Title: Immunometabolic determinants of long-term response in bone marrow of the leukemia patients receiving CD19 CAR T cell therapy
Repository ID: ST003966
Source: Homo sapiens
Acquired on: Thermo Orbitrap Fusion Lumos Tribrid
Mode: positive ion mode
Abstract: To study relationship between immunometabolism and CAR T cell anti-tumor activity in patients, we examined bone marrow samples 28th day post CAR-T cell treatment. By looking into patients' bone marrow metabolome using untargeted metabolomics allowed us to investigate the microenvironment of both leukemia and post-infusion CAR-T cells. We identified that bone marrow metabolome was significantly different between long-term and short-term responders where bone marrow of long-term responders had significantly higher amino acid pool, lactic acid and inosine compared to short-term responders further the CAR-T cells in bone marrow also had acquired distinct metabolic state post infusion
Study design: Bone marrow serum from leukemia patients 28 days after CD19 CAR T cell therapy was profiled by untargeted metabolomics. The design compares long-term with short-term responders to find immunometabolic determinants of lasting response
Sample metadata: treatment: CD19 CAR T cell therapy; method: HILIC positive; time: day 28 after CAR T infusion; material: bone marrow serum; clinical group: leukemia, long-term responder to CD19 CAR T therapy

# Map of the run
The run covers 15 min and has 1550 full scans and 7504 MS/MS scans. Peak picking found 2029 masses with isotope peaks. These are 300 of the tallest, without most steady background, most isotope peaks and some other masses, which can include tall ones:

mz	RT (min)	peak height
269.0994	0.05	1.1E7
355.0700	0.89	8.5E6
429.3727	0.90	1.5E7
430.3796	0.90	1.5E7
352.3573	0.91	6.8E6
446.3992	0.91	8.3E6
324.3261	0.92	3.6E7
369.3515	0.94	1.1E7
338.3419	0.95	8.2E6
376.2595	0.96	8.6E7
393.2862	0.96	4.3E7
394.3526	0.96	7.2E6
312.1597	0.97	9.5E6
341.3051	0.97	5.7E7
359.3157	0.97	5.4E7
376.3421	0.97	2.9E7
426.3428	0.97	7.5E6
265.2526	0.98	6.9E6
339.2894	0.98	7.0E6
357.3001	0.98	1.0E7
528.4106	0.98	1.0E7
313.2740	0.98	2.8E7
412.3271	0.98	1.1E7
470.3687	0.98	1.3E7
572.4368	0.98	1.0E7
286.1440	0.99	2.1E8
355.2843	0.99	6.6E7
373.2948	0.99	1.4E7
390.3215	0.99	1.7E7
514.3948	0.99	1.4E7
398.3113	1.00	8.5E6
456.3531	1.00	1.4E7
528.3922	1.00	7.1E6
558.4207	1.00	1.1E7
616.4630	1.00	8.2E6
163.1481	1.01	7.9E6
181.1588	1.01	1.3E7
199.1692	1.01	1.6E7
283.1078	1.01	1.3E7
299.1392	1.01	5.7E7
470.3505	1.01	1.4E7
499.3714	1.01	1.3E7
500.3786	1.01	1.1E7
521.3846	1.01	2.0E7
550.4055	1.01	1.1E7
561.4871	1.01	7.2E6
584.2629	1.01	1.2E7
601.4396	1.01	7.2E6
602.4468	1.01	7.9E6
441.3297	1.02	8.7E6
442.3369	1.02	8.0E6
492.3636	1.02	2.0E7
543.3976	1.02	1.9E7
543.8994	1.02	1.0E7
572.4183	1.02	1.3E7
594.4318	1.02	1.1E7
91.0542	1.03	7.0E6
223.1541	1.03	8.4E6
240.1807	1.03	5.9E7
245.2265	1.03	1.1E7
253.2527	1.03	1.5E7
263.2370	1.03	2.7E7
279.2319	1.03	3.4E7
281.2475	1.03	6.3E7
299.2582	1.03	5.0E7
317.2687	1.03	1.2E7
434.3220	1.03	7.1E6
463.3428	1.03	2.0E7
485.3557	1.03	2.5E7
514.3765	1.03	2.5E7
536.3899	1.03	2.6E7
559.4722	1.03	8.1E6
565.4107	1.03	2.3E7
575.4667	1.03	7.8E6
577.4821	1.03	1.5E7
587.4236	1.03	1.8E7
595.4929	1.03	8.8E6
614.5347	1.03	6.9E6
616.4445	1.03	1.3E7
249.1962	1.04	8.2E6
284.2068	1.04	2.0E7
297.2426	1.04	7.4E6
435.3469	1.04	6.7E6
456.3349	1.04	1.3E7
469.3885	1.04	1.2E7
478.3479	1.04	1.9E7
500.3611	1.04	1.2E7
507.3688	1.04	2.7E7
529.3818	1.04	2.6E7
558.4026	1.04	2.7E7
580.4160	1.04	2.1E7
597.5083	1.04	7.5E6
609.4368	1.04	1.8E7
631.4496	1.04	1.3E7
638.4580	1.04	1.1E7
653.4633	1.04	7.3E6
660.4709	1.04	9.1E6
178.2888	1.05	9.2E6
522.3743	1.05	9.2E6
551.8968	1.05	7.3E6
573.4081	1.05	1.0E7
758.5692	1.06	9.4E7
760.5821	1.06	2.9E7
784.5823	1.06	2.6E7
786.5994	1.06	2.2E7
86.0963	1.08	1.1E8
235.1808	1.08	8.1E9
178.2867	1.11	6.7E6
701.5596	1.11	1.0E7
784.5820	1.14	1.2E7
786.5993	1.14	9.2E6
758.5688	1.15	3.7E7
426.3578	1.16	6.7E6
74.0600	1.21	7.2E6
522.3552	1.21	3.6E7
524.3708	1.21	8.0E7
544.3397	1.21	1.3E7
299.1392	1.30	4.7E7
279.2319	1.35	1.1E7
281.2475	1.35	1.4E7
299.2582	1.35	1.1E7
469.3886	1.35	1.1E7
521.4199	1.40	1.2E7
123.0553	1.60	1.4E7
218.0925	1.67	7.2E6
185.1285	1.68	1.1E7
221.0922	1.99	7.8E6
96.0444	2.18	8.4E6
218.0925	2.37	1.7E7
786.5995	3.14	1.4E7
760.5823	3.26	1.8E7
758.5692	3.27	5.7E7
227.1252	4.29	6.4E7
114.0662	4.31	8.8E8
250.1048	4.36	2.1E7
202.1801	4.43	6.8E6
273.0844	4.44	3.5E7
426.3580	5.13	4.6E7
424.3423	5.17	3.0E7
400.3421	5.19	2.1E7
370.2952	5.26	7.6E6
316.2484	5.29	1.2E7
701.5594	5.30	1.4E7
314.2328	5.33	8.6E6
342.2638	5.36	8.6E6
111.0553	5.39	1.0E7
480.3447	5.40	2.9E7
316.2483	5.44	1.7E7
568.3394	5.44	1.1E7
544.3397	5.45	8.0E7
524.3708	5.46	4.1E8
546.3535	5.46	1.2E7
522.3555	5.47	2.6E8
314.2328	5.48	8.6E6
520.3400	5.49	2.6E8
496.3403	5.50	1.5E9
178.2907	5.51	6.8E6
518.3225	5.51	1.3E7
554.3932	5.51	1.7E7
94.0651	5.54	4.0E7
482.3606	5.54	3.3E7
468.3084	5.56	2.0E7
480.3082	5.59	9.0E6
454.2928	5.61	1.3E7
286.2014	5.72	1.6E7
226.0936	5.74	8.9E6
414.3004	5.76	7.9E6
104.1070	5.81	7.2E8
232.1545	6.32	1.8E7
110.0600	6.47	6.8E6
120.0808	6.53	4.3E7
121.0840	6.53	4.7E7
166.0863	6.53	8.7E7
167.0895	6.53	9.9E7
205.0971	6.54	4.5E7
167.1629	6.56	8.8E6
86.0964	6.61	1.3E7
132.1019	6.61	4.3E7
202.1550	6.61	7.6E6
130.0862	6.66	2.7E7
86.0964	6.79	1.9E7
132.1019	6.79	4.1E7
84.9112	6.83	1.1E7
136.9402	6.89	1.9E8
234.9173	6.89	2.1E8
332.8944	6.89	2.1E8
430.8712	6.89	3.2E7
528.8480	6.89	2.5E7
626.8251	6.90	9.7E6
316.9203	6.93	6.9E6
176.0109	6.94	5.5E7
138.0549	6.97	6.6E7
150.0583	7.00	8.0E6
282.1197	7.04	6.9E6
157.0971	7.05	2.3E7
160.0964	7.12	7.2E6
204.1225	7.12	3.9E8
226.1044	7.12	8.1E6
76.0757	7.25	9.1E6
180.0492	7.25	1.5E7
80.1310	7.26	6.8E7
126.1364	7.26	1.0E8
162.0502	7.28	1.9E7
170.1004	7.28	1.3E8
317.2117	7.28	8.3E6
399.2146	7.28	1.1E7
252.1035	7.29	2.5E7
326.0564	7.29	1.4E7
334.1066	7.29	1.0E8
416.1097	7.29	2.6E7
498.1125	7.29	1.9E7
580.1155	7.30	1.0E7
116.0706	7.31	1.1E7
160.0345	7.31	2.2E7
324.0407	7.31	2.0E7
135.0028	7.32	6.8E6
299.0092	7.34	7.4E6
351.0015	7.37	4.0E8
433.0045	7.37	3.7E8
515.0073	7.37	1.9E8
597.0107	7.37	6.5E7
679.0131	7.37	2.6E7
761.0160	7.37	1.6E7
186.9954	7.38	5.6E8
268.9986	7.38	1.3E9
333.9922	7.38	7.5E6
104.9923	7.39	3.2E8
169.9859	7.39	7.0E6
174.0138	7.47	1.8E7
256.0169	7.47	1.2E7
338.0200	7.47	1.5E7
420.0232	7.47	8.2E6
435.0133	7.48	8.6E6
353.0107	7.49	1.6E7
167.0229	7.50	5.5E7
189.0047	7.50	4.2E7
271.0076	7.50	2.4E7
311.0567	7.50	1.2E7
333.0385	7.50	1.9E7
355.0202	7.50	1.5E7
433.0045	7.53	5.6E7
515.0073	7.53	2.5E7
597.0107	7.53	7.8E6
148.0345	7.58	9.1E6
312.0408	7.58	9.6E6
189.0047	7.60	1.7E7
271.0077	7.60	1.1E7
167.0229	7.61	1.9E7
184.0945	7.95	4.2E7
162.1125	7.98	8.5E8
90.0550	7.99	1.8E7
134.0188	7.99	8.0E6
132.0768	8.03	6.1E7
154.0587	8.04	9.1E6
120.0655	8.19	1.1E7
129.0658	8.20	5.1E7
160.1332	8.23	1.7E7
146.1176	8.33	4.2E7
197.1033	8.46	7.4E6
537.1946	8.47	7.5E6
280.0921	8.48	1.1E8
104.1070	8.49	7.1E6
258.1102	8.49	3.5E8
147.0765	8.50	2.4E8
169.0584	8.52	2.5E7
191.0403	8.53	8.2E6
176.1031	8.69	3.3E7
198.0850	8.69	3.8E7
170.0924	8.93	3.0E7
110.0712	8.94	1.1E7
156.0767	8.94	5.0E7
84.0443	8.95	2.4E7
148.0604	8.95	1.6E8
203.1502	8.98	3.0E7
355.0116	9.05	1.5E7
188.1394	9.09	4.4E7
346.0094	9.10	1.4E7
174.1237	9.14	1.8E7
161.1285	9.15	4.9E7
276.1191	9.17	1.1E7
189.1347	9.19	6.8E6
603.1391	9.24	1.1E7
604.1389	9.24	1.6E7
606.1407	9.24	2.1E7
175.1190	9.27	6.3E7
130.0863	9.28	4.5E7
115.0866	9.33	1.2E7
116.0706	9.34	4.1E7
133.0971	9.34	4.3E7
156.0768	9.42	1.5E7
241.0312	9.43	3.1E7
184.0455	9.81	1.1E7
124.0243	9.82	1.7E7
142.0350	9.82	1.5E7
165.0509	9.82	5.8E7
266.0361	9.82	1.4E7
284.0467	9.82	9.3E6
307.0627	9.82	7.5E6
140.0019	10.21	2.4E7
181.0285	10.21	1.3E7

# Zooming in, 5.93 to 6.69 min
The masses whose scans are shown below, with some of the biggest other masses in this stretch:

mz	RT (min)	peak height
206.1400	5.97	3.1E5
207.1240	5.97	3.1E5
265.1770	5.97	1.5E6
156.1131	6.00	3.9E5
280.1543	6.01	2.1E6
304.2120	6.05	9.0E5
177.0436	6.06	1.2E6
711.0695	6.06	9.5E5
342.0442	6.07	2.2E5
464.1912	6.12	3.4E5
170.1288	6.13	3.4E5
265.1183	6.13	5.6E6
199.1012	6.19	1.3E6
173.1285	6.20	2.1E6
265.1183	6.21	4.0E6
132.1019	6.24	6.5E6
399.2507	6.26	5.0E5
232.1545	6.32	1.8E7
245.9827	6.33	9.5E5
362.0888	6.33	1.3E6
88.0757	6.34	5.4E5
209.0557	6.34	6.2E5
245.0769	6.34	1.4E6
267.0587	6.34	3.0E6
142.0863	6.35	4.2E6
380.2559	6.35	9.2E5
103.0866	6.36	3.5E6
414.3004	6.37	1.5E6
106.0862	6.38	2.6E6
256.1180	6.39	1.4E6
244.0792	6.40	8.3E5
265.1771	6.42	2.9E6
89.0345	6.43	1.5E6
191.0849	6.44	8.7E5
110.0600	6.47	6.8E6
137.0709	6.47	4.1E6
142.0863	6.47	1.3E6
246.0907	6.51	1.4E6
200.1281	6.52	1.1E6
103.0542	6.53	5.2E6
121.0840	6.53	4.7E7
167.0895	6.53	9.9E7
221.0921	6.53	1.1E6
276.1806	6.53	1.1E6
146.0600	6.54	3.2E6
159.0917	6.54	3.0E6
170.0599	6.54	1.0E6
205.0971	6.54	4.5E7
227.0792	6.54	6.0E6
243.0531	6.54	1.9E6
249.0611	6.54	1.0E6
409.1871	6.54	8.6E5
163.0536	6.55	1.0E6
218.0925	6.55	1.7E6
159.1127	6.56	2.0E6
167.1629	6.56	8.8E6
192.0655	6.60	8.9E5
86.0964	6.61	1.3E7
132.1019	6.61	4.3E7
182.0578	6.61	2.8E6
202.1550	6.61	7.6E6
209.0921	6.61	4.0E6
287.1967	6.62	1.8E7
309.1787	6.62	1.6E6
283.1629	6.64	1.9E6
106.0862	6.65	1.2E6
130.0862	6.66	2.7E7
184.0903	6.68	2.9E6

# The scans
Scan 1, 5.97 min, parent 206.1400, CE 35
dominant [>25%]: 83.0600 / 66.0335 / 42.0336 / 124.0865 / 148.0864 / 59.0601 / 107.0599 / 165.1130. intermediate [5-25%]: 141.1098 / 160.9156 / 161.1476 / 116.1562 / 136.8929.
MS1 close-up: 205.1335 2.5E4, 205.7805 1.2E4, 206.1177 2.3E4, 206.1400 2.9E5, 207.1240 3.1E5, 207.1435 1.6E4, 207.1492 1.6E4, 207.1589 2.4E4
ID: The ion is C10H16N5+.
Peaks: 165.1130 = C8H13N4+; 148.0864 = C8H10N3+; 124.0865 = C6H10N3+; 107.0599 = C6H7N2+; 83.0600 = C4H7N2+; 66.0335 = C4H4N+; 59.0601 = C2H7N2+; 42.0336 = C2H4N+

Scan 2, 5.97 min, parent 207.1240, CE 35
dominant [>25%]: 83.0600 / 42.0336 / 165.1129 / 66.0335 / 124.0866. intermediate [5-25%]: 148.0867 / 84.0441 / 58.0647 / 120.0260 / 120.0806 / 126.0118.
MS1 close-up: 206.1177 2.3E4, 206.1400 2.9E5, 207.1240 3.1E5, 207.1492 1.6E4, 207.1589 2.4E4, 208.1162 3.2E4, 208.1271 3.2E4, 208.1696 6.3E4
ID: The ion is C10H15N4O+.
Peaks: 165.1129 = C8H13N4+; 148.0867 = C8H10N3+; 124.0866 = C6H10N3+; 120.0806 = C8H10N+; 84.0441 = C4H6NO+; 83.0600 = C4H7N2+; 66.0335 = C4H4N+; 58.0647 = C3H8N+; 42.0336 = C2H4N+

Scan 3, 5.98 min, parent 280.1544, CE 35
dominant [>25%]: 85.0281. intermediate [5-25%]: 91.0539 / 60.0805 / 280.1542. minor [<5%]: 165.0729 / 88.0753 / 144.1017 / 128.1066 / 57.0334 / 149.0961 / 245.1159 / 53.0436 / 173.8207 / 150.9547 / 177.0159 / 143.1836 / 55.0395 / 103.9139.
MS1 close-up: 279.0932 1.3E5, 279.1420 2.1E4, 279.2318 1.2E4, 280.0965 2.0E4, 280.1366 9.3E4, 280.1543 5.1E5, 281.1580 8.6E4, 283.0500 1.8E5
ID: The ion is C15H22NO4+. Likely class: Fatty Acyls.
Peaks: 280.1542 = C15H22NO4+ precursor; 91.0539 = C7H7+; 85.0281 = C4H5O2+; 60.0805 = C3H10N+

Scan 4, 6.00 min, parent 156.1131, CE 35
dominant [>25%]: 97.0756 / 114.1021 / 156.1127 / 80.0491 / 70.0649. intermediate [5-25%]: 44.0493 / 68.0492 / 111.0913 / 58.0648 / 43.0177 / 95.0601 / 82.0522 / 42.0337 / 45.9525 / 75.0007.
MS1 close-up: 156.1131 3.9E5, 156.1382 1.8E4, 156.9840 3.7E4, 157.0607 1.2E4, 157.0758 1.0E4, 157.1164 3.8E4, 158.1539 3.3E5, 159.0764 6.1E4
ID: The ion is C7H14N3O+.
Peaks: 156.1127 = C7H14N3O+ precursor; 114.1021 = C5H12N3+; 111.0913 = C6H11N2+; 97.0756 = C5H9N2+; 95.0601 = C5H7N2+; 80.0491 = C5H6N+; 70.0649 = C4H8N+; 68.0492 = C4H6N+; 58.0648 = C3H8N+; 44.0493 = C2H6N+; 43.0177 = C2H3O+; 42.0337 = C2H4N+

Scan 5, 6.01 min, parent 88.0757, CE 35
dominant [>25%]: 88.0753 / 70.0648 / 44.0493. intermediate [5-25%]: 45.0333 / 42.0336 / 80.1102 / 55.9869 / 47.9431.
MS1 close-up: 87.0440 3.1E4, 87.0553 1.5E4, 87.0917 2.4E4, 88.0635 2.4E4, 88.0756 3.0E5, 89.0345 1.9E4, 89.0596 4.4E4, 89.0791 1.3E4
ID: The ion is C4H10NO+.
Peaks: 88.0753 = C4H10NO+ precursor; 70.0648 = C4H8N+; 45.0333 = C2H5O+; 44.0493 = C2H6N+; 42.0336 = C2H4N+

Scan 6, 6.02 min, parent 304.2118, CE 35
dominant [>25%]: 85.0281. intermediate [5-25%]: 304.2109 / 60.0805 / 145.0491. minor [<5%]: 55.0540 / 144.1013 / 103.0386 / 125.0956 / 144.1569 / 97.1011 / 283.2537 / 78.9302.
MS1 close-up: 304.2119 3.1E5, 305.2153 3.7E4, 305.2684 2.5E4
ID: Fragments are those of a acylcarnitine. Mass fits CAR 8:0;O, C15H29NO5, as [M+H]+. Only the carbons, unsaturation and extra oxygens of the chain are known.
Peaks: 304.2109 = C15H30NO5+ precursor; 145.0491 = C6H9O4+; 85.0281 = C4H5O2+; 60.0805 = C3H10N+; 55.0540 = C4H7+

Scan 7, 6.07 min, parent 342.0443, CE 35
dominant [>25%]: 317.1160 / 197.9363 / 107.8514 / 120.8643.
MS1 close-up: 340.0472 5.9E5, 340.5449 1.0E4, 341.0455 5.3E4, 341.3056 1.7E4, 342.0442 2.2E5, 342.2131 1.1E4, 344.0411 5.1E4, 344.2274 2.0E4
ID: Reads as inorganic or metal-containing ion.

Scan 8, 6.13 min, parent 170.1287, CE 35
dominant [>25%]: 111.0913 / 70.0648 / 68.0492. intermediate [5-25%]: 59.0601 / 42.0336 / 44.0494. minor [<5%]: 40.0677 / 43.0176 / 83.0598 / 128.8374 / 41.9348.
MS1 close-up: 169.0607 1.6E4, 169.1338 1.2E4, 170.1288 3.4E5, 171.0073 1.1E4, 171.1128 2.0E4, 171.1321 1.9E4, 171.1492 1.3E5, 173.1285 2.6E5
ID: The ion is C8H16N3O+.
Peaks: 111.0913 = C6H11N2+; 70.0648 = C4H8N+; 68.0492 = C4H6N+; 59.0601 = C2H7N2+; 44.0494 = C2H6N+; 43.0176 = C2H3O+; 42.0336 = C2H4N+

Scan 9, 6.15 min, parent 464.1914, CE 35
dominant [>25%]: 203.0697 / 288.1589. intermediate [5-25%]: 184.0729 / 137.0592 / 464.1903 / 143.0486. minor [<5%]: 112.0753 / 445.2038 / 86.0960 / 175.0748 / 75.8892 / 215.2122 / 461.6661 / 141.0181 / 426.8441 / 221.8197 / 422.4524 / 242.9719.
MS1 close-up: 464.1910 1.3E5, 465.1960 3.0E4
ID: C23H30NO9+; most likely C23H29NO9 as [M+H]+. No structure assigned. Likely class: Organooxygen compounds.
Peaks: 464.1903 = C23H30NO9+ precursor; 288.1589 = C17H22NO3+; 203.0697 = C12H11O3+; 175.0748 = C11H11O2+; 143.0486 = C10H7O+; 137.0592 = C8H9O2+; 112.0753 = C6H10NO+; 86.0960 = C5H12N+
Chance of each structure for C23H29NO9 [M+H]+: COc1cc(C=CC=CC(=O)N2CCCCC2)ccc1OC1OC(C(=O)O)C(O)C(O)C1O (in silico) (21%); COc1ccc(C=CC=CC(=O)N2CCCCC2)cc1OC1OC(C(=O)O)C(O)C(O)C1O (in silico) (3%); none of these (76%)

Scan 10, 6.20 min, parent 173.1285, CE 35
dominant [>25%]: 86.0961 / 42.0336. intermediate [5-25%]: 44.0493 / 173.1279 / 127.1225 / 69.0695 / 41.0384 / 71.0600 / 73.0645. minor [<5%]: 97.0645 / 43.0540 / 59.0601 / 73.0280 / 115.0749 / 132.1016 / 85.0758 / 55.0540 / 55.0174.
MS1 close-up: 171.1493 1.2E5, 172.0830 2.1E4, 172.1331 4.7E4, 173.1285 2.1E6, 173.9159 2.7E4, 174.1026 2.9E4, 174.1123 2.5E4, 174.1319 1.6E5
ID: C8H17N2O2+; most likely C8H16N2O2 as [M+H]+. No structure assigned. Likely class: Carboxylic acids and derivatives.
Peaks: 173.1279 = C8H17N2O2+ precursor; 127.1225 = C7H15N2+; 97.0645 = C6H9O+; 86.0961 = C5H12N+; 73.0645 = C4H9O+; 71.0600 = C3H7N2+; 69.0695 = C5H9+; 44.0493 = C2H6N+; 42.0336 = C2H4N+; 41.0384 = C3H5+
Chance of each structure for C8H16N2O2 [M+H]+: CC(N)=NC(CC(C)C)C(=O)O (in silico) (15%); none of these (85%)

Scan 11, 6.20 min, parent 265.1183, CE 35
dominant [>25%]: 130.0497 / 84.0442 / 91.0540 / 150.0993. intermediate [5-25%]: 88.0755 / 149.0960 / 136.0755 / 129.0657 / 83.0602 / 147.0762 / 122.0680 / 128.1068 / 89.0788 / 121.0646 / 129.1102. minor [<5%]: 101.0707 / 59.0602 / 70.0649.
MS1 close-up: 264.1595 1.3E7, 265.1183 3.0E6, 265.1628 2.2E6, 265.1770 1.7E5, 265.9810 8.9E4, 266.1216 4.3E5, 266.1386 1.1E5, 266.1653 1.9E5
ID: [M+H]+ of C13H16N2O4. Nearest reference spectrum Phenylacetylglutamine, N=C(O)CCC(N=C(O)Cc1ccccc1)C(=O)O; the fit is partial, so an isomer is as likely. Compound class: Organic acids and derivatives / Carboxylic acids and derivatives.
Peaks: 147.0762 = C5H11N2O3+; 136.0755 = C8H10NO+; 130.0497 = C5H8NO3+; 129.0657 = C5H9N2O2+; 101.0707 = C4H9N2O+; 91.0540 = C7H7+; 84.0442 = C4H6NO+; 83.0602 = C4H7N2+

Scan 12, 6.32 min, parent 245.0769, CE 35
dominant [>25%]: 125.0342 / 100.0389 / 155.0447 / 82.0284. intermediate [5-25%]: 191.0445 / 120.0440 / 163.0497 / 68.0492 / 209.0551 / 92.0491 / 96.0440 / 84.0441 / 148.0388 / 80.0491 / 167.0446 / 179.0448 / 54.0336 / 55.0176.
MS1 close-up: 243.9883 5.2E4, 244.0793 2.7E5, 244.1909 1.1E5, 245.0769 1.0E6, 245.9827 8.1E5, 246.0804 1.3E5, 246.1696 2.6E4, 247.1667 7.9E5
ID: Formula C9H12N2O6, ion [M+H]+. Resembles Pseudouridine (O=c1[nH]cc(C2OC(CO)C(O)C2O)c(=O)[nH]1) but not peak for peak; possibly an isomer. (Nucleosides, nucleotides, and analogues / Nucleoside and nucleotide analogues).
Peaks: 191.0445 = C9H7N2O3+; 179.0448 = C8H7N2O3+; 167.0446 = C7H7N2O3+; 163.0497 = C8H7N2O2+; 155.0447 = C6H7N2O3+; 148.0388 = C8H6NO2+; 125.0342 = C5H5N2O2+; 120.0440 = C7H6NO+; 96.0440 = C5H6NO+; 92.0491 = C6H6N+; 84.0441 = C4H6NO+; 82.0284 = C4H4NO+; 80.0491 = C5H6N+; 68.0492 = C4H6N+; 55.0176 = C3H3O+; 54.0336 = C3H4N+

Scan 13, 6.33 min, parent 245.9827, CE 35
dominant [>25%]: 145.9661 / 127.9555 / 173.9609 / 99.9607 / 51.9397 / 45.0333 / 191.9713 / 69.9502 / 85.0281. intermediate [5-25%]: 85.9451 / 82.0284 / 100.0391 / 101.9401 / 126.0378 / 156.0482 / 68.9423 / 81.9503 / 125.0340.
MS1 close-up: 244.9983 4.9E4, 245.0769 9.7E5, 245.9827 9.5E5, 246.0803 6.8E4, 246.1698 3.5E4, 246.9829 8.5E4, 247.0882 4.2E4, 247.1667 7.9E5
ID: Reads as inorganic or metal-containing ion.

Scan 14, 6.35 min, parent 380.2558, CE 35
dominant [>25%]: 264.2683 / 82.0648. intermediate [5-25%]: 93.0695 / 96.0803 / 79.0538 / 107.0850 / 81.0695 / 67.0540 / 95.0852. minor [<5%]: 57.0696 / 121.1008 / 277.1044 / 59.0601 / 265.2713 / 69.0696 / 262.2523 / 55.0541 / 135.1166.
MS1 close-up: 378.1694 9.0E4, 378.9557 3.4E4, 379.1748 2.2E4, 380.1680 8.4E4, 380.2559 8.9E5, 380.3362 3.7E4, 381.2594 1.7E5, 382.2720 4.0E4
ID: C18H38NO5P, seen as [M+H]+: SPBP 18:1;O2. (sphingoid base phosphate).
Peaks: 107.0850 = C8H11+; 96.0803 = C6H10N+; 95.0852 = C7H11+; 93.0695 = C7H9+; 82.0648 = C5H8N+; 81.0695 = C6H9+; 79.0538 = C6H7+; 67.0540 = C5H7+

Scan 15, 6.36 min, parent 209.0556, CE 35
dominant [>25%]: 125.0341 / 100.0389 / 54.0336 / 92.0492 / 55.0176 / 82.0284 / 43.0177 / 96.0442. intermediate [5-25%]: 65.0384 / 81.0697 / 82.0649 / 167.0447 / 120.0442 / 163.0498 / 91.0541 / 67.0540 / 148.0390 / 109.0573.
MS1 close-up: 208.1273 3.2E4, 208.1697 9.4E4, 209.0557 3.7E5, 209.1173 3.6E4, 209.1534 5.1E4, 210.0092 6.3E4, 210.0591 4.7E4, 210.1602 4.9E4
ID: Elutes with scan 12, and the two masses fit one molecule, C9H12N2O6, as [M+H]+ there and [M+H-2H2O]+ here. The ion is then C9H9N2O4+.
Peaks: 167.0447 = C7H7N2O3+; 163.0498 = C8H7N2O2+; 148.0390 = C8H6NO2+; 125.0341 = C5H5N2O2+; 120.0442 = C7H6NO+; 100.0389 = C4H6NO2+; 96.0442 = C5H6NO+; 92.0492 = C6H6N+; 91.0541 = C7H7+; 82.0284 = C4H4NO+; 81.0697 = C6H9+; 67.0540 = C5H7+; 65.0384 = C5H5+; 55.0176 = C3H3O+; 54.0336 = C3H4N+; 43.0177 = C2H3O+

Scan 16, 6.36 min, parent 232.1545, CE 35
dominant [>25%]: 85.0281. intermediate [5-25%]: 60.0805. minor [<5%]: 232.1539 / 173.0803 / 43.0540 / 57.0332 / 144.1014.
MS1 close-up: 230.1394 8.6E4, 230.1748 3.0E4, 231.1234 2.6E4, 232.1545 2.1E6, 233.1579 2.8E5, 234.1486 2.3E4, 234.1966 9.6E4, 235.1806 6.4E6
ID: The ion is C11H22NO4+. Likely class: Fatty Acyls.
Peaks: 232.1539 = C11H22NO4+ precursor; 85.0281 = C4H5O2+; 60.0805 = C3H10N+

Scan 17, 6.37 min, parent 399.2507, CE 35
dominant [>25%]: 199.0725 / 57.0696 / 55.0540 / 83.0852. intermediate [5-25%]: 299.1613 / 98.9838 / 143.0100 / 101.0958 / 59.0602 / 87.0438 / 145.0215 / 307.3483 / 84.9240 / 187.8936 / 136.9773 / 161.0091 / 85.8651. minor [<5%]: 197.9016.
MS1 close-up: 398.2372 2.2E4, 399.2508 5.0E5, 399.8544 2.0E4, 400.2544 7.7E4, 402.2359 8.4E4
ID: [M+H]+ of C18H39O7P: Tri(butoxyethyl)phosphate, CCCCOCCOP(=O)(OCCOCCCC)OCCOCCCC, or an isomer much like it. Likely class: Organic phosphoric acids and derivatives.
Peaks: 299.1613 = C12H28O6P+; 199.0725 = C6H16O5P+; 143.0100 = C2H8O5P+; 101.0958 = C6H13O+; 98.9838 = H4O4P+; 87.0438 = C4H7O2+; 83.0852 = C6H11+; 57.0696 = C4H9+; 55.0540 = C4H7+
Chance of each structure for C18H39O7P [M+H]+: Tri(butoxyethyl)phosphate, CCCCOCCOP(=O)(OCCOCCCC)OCCOCCCC (47%); none of these (53%)

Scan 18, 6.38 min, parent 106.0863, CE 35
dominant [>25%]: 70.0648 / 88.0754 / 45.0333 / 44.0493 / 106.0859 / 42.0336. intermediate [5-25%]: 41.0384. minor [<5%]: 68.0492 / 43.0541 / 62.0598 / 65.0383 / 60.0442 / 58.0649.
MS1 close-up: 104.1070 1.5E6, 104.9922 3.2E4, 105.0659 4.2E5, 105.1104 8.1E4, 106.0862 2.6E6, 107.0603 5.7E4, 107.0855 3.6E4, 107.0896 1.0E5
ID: C4H11NO2, seen as [M+H]+. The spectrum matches Diethanolamine, OCCNCCO (MSI level 2). Compound class: Organic nitrogen compounds / Organonitrogen compounds.
Peaks: 106.0859 = C4H12NO2+ precursor; 88.0754 = C4H10NO+; 70.0648 = C4H8N+; 62.0598 = C2H8NO+; 45.0333 = C2H5O+; 44.0493 = C2H6N+; 43.0541 = C3H7+; 42.0336 = C2H4N+; 41.0384 = C3H5+

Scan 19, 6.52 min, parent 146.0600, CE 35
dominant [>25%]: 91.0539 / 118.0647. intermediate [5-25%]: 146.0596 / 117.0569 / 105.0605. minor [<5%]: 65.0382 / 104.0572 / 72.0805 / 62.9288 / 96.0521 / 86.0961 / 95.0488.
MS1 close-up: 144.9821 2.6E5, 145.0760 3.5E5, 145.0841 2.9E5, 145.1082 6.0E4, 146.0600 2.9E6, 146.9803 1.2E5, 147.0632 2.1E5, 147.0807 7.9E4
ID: The ion is C9H8NO+. May be an in-source fragment.
Peaks: 146.0596 = C9H8NO+ precursor; 118.0647 = C8H8N+; 117.0569 = C8H7N+•; 91.0539 = C7H7+

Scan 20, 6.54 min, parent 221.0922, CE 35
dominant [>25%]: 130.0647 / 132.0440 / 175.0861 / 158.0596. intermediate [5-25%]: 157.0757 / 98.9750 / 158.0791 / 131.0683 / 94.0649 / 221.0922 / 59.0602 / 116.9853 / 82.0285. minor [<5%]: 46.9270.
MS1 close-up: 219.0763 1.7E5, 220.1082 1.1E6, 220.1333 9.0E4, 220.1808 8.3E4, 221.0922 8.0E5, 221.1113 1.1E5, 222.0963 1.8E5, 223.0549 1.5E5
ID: C11H13N2O3+; most likely C11H12N2O3 as [M+H]+. No structure assigned.
Peaks: 221.0922 = C11H13N2O3+ precursor; 175.0861 = C10H11N2O+; 158.0596 = C10H8NO+; 157.0757 = C10H9N2+; 132.0440 = C8H6NO+; 130.0647 = C9H8N+; 94.0649 = C6H8N+; 82.0285 = C4H4NO+; 59.0602 = C2H7N2+
Chance of each structure for C11H12N2O3 [M+H]+: Oxindolylalanine, NC(CC1C(=O)Nc2ccccc21)C(=O)O (48%); O=C(O)C1CC2c3ccccc3NOC2N1 (8%); O=C(O)C1CC2(O)c3ccccc3NC2N1 (3%); none of these (41%)

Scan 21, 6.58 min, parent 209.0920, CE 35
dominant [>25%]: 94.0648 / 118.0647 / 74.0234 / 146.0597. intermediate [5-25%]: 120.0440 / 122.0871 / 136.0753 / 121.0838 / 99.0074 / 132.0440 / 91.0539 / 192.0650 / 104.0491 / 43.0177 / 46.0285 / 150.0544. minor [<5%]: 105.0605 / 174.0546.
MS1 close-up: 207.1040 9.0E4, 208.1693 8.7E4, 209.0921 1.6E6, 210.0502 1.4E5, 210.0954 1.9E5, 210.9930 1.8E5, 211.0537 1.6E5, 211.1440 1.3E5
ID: Kynurenine, C10H12N2O3, [M+H]+, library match (level 2). SMILES Nc1ccccc1C(=O)CC(N)C(=O)O. Compound class: Organooxygen compounds.
Peaks: 192.0650 = C10H10NO3+; 174.0546 = C10H8NO2+; 150.0544 = C8H8NO2+; 146.0597 = C9H8NO+; 136.0753 = C8H10NO+ (*CC(=O)c1ccccc1N); 132.0440 = C8H6NO+; 120.0440 = C7H6NO+ (*C(=O)c1ccccc1N); 118.0647 = C8H8N+; 104.0491 = C7H6N+; 99.0074 = C4H3O3+; 94.0648 = C6H8N+ (*c1ccccc1N); 91.0539 = C7H7+; 74.0234 = C2H4NO2+; 46.0285 = CH4NO+; 43.0177 = C2H3O+

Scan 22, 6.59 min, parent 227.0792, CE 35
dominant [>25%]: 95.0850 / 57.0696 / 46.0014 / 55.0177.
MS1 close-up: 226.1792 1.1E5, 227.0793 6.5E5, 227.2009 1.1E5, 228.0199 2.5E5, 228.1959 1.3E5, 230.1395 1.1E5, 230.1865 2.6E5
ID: [M+Na]+ of C11H12N2O2; a weak lead is Tryptophan, NC(Cc1c[nH]c2ccccc12)C(=O)O or something close to it. This scan alone may not settle the call.
Peaks: 95.0850 = C7H11+; 57.0696 = C4H9+; 55.0177 = C3H3O+
Chance of each structure for C11H12N2O2 [M+Na]+: Tryptophan, NC(Cc1c[nH]c2ccccc12)C(=O)O (27%); none of these (73%)

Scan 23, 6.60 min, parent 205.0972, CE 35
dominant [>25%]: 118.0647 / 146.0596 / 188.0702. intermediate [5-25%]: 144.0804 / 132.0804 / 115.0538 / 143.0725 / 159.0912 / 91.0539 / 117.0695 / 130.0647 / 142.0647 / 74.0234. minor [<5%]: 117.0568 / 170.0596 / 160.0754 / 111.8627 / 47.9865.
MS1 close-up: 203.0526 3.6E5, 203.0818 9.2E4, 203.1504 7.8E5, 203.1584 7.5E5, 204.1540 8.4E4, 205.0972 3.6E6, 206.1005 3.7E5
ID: Appears at about the same time as scan 22, and the two masses fit one molecule, C11H12N2O2, as [M+Na]+ there and [M+H]+ here. C11H12N2O2, seen as [M+H]+. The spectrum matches Tryptophan, NC(Cc1c[nH]c2ccccc12)C(=O)O (MSI level 2). Belongs to Indoles and derivatives.
Peaks: 188.0702 = C11H10NO2+; 170.0596 = C11H8NO+; 160.0754 = C10H10NO+; 159.0912 = C10H11N2+ tryptophan immonium; 146.0596 = C9H8NO+; 144.0804 = C10H10N+; 143.0725 = C10H9N+•; 142.0647 = C10H8N+; 132.0804 = C9H10N+ (*Cc1c[nH]c2ccccc12); 130.0647 = C9H8N+ indolylmethyl (quinolinium); 118.0647 = C8H8N+ (*c1c[nH]c2ccccc12); 117.0695 = C9H9+; 115.0538 = C9H7+; 91.0539 = C7H7+; 74.0234 = C2H4NO2+

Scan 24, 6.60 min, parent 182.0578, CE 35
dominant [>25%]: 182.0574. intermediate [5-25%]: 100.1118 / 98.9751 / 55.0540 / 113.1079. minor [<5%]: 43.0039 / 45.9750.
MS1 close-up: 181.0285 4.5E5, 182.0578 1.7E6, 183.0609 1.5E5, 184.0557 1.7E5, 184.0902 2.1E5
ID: The ion is C7H13KNO2+. This ion alone may not settle the call.

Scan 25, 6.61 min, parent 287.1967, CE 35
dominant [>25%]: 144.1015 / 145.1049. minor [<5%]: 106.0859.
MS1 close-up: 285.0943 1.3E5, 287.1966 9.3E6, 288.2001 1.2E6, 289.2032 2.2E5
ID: Appears at about the same time as scan 24, and together they fit one molecule, C7H13NO2, as [M+K]+ there and [2M+H]+ here. That would make the ion C14H27N2O4+.
Peaks: 144.1015 = C7H14NO2+

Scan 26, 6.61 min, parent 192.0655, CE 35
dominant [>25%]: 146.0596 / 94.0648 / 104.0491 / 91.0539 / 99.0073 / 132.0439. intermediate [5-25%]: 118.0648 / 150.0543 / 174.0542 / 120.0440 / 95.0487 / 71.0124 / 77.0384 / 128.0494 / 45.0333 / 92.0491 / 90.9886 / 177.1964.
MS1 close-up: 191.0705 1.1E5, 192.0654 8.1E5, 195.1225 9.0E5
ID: Appears at about the same time as scan 21, and together they fit one molecule, C10H12N2O3, as [M+H]+ there and [M+H-NH3]+ here. That would make the ion C10H10NO3+.
Peaks: 174.0542 = C10H8NO2+; 150.0543 = C8H8NO2+; 146.0596 = C9H8NO+; 132.0439 = C8H6NO+; 128.0494 = C9H6N+; 120.0440 = C7H6NO+; 118.0648 = C8H8N+; 104.0491 = C7H6N+; 99.0073 = C4H3O3+; 95.0487 = C6H7O+; 94.0648 = C6H8N+; 92.0491 = C6H6N+; 91.0539 = C7H7+; 77.0384 = C6H5+; 71.0124 = C3H3O2+; 45.0333 = C2H5O+

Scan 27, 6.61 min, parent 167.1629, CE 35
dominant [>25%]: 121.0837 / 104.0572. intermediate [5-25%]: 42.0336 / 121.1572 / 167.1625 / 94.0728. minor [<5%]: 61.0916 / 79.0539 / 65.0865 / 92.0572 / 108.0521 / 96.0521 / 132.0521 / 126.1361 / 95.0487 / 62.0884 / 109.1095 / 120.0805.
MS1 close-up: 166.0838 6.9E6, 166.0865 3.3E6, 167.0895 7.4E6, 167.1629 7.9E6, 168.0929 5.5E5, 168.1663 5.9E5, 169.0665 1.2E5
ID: Losses from the precursor: CH2O2 to 121.1572.

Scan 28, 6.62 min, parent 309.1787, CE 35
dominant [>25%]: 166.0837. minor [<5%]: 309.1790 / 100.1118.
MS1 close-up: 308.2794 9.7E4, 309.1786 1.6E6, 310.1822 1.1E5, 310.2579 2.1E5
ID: Appears at about the same time as scan 24, and the two masses fit one molecule, C7H13NO2, as [M+K]+ there and [2M+Na]+ here. So this ion is probably C14H26N2NaO4+.
Peaks: 309.1790 = C14H26N2NaO4+ precursor; 166.0837 = C7H13NNaO2+

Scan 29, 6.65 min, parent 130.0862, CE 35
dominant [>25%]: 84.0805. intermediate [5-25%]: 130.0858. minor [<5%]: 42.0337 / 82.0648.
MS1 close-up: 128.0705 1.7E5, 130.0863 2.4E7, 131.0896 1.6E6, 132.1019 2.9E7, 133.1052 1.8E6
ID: C6H12NO2+; most likely C6H11NO2 as [M+H]+. No structure assigned.
Peaks: 130.0858 = C6H12NO2+ precursor; 84.0805 = C5H10N+; 42.0337 = C2H4N+
Chance of each structure for C6H11NO2 [M+H]+: Pipecolic acid, O=C(O)C1CCCCN1 (10%); none of these (90%)

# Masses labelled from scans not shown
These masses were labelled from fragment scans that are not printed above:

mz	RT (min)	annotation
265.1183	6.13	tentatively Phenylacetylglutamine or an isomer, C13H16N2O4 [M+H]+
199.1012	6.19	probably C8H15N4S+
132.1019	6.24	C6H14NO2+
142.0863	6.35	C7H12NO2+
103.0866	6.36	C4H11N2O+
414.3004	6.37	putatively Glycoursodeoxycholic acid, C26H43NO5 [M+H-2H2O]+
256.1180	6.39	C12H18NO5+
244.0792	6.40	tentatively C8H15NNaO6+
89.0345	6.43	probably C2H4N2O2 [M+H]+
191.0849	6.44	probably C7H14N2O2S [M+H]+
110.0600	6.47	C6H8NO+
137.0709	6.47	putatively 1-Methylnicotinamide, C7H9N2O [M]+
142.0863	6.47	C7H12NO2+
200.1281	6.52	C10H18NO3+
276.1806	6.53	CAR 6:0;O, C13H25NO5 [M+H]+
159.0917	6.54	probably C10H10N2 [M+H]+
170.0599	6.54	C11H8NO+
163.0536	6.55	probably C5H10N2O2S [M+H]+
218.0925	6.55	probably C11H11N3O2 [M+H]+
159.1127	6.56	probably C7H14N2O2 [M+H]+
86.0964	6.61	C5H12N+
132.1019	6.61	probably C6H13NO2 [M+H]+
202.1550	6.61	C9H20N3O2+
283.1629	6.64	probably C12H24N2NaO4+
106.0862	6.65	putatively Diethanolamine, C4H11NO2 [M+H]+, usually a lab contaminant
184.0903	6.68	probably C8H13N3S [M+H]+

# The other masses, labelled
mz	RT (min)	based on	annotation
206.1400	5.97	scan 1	C10H16N5+
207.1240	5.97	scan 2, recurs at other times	C10H15N4O+ (perhaps background, or a peak's tail)
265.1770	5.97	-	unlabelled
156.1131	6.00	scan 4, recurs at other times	C7H14N3O+ (perhaps background, or a peak's tail)
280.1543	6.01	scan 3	C15H22NO4+
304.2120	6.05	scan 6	CAR 8:0;O, C15H29NO5 [M+H]+
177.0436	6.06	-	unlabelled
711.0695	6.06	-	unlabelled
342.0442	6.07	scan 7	probably an inorganic or metal-containing ion
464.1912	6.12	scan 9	probably C23H29NO9 [M+H]+
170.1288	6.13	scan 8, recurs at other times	C8H16N3O+ (perhaps background, or a peak's tail)
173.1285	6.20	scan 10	probably C8H16N2O2 [M+H]+
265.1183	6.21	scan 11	tentatively Phenylacetylglutamine or an isomer, C13H16N2O4 [M+H]+
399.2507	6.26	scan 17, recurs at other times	Tri(butoxyethyl)phosphate or an isomer, C18H39O7P [M+H]+, usually a lab contaminant (perhaps background, or a peak's tail)
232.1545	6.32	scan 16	C11H22NO4+
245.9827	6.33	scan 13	probably an inorganic or metal-containing ion
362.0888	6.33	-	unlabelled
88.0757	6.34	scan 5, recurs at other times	C4H10NO+ (perhaps background, or a peak's tail)
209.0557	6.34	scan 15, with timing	probably [M+H-2H2O]+ of the molecule that gives 245.0769 (tentatively Pseudouridine or an isomer)
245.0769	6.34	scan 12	tentatively Pseudouridine or an isomer, C9H12N2O6 [M+H]+
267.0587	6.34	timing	probably [M+Na]+ of the molecule that gives 245.0769 (tentatively Pseudouridine or an isomer)
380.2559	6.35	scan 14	putatively SPBP 18:1;O2, C18H38NO5P [M+H]+
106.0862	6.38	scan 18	putatively Diethanolamine, C4H11NO2 [M+H]+, usually a lab contaminant
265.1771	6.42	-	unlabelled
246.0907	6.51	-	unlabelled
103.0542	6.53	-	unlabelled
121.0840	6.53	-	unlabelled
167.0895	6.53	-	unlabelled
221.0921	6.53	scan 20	probably C11H12N2O3 [M+H]+
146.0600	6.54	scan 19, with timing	C9H8NO+, probably an in-source fragment of the molecule that gives 205.0971 (putatively Tryptophan)
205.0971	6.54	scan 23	putatively Tryptophan, C11H12N2O2 [M+H]+
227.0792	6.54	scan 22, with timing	probably [M+Na]+ of the molecule that gives 205.0971 (putatively Tryptophan)
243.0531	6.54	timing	probably [M+K]+ of the molecule that gives 205.0971 (putatively Tryptophan)
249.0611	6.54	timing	probably [M+2Na-H]+ of the molecule that gives 205.0971 (putatively Tryptophan)
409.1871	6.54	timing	probably [2M+H]+ of the molecule that gives 205.0971 (putatively Tryptophan)
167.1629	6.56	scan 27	unlabelled
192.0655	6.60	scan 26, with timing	probably [M+H-NH3]+ of the molecule that gives 209.0921 (putatively Kynurenine)
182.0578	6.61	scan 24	probably C7H13KNO2+, which with 287.1967 and 309.1787 fits [M+K]+ of C7H13NO2
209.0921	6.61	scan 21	putatively Kynurenine, C10H12N2O3 [M+H]+
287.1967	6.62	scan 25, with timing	probably [2M+H]+ of the molecule that gives 182.0578 (C7H13NO2)
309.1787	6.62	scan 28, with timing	probably [2M+Na]+ of the molecule that gives 182.0578 (C7H13NO2)
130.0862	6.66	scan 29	probably C6H11NO2 [M+H]+

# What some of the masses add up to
- At 6.34 min, 3 masses probably come from one molecule, tentatively Pseudouridine or an isomer (C9H12N2O6): 245.0769 [M+H]+, 267.0587 [M+Na]+ and 209.0557 [M+H-2H2O]+.
- At 6.54 min, 6 masses probably come from one molecule, putatively Tryptophan (C11H12N2O2): 205.0971 [M+H]+, 227.0792 [M+Na]+, 243.0531 [M+K]+, 249.0611 [M+2Na-H]+, 409.1871 [2M+H]+ and 146.0600 fragment.
- At 6.61 min, 2 masses probably come from one molecule, putatively Kynurenine (C10H12N2O3): 209.0921 [M+H]+ and 192.0655 [M+H-NH3]+.
- At 6.61 min, 3 masses probably come from one molecule, C7H13NO2: 182.0578 [M+K]+, 287.1967 [2M+H]+ and 309.1787 [2M+Na]+.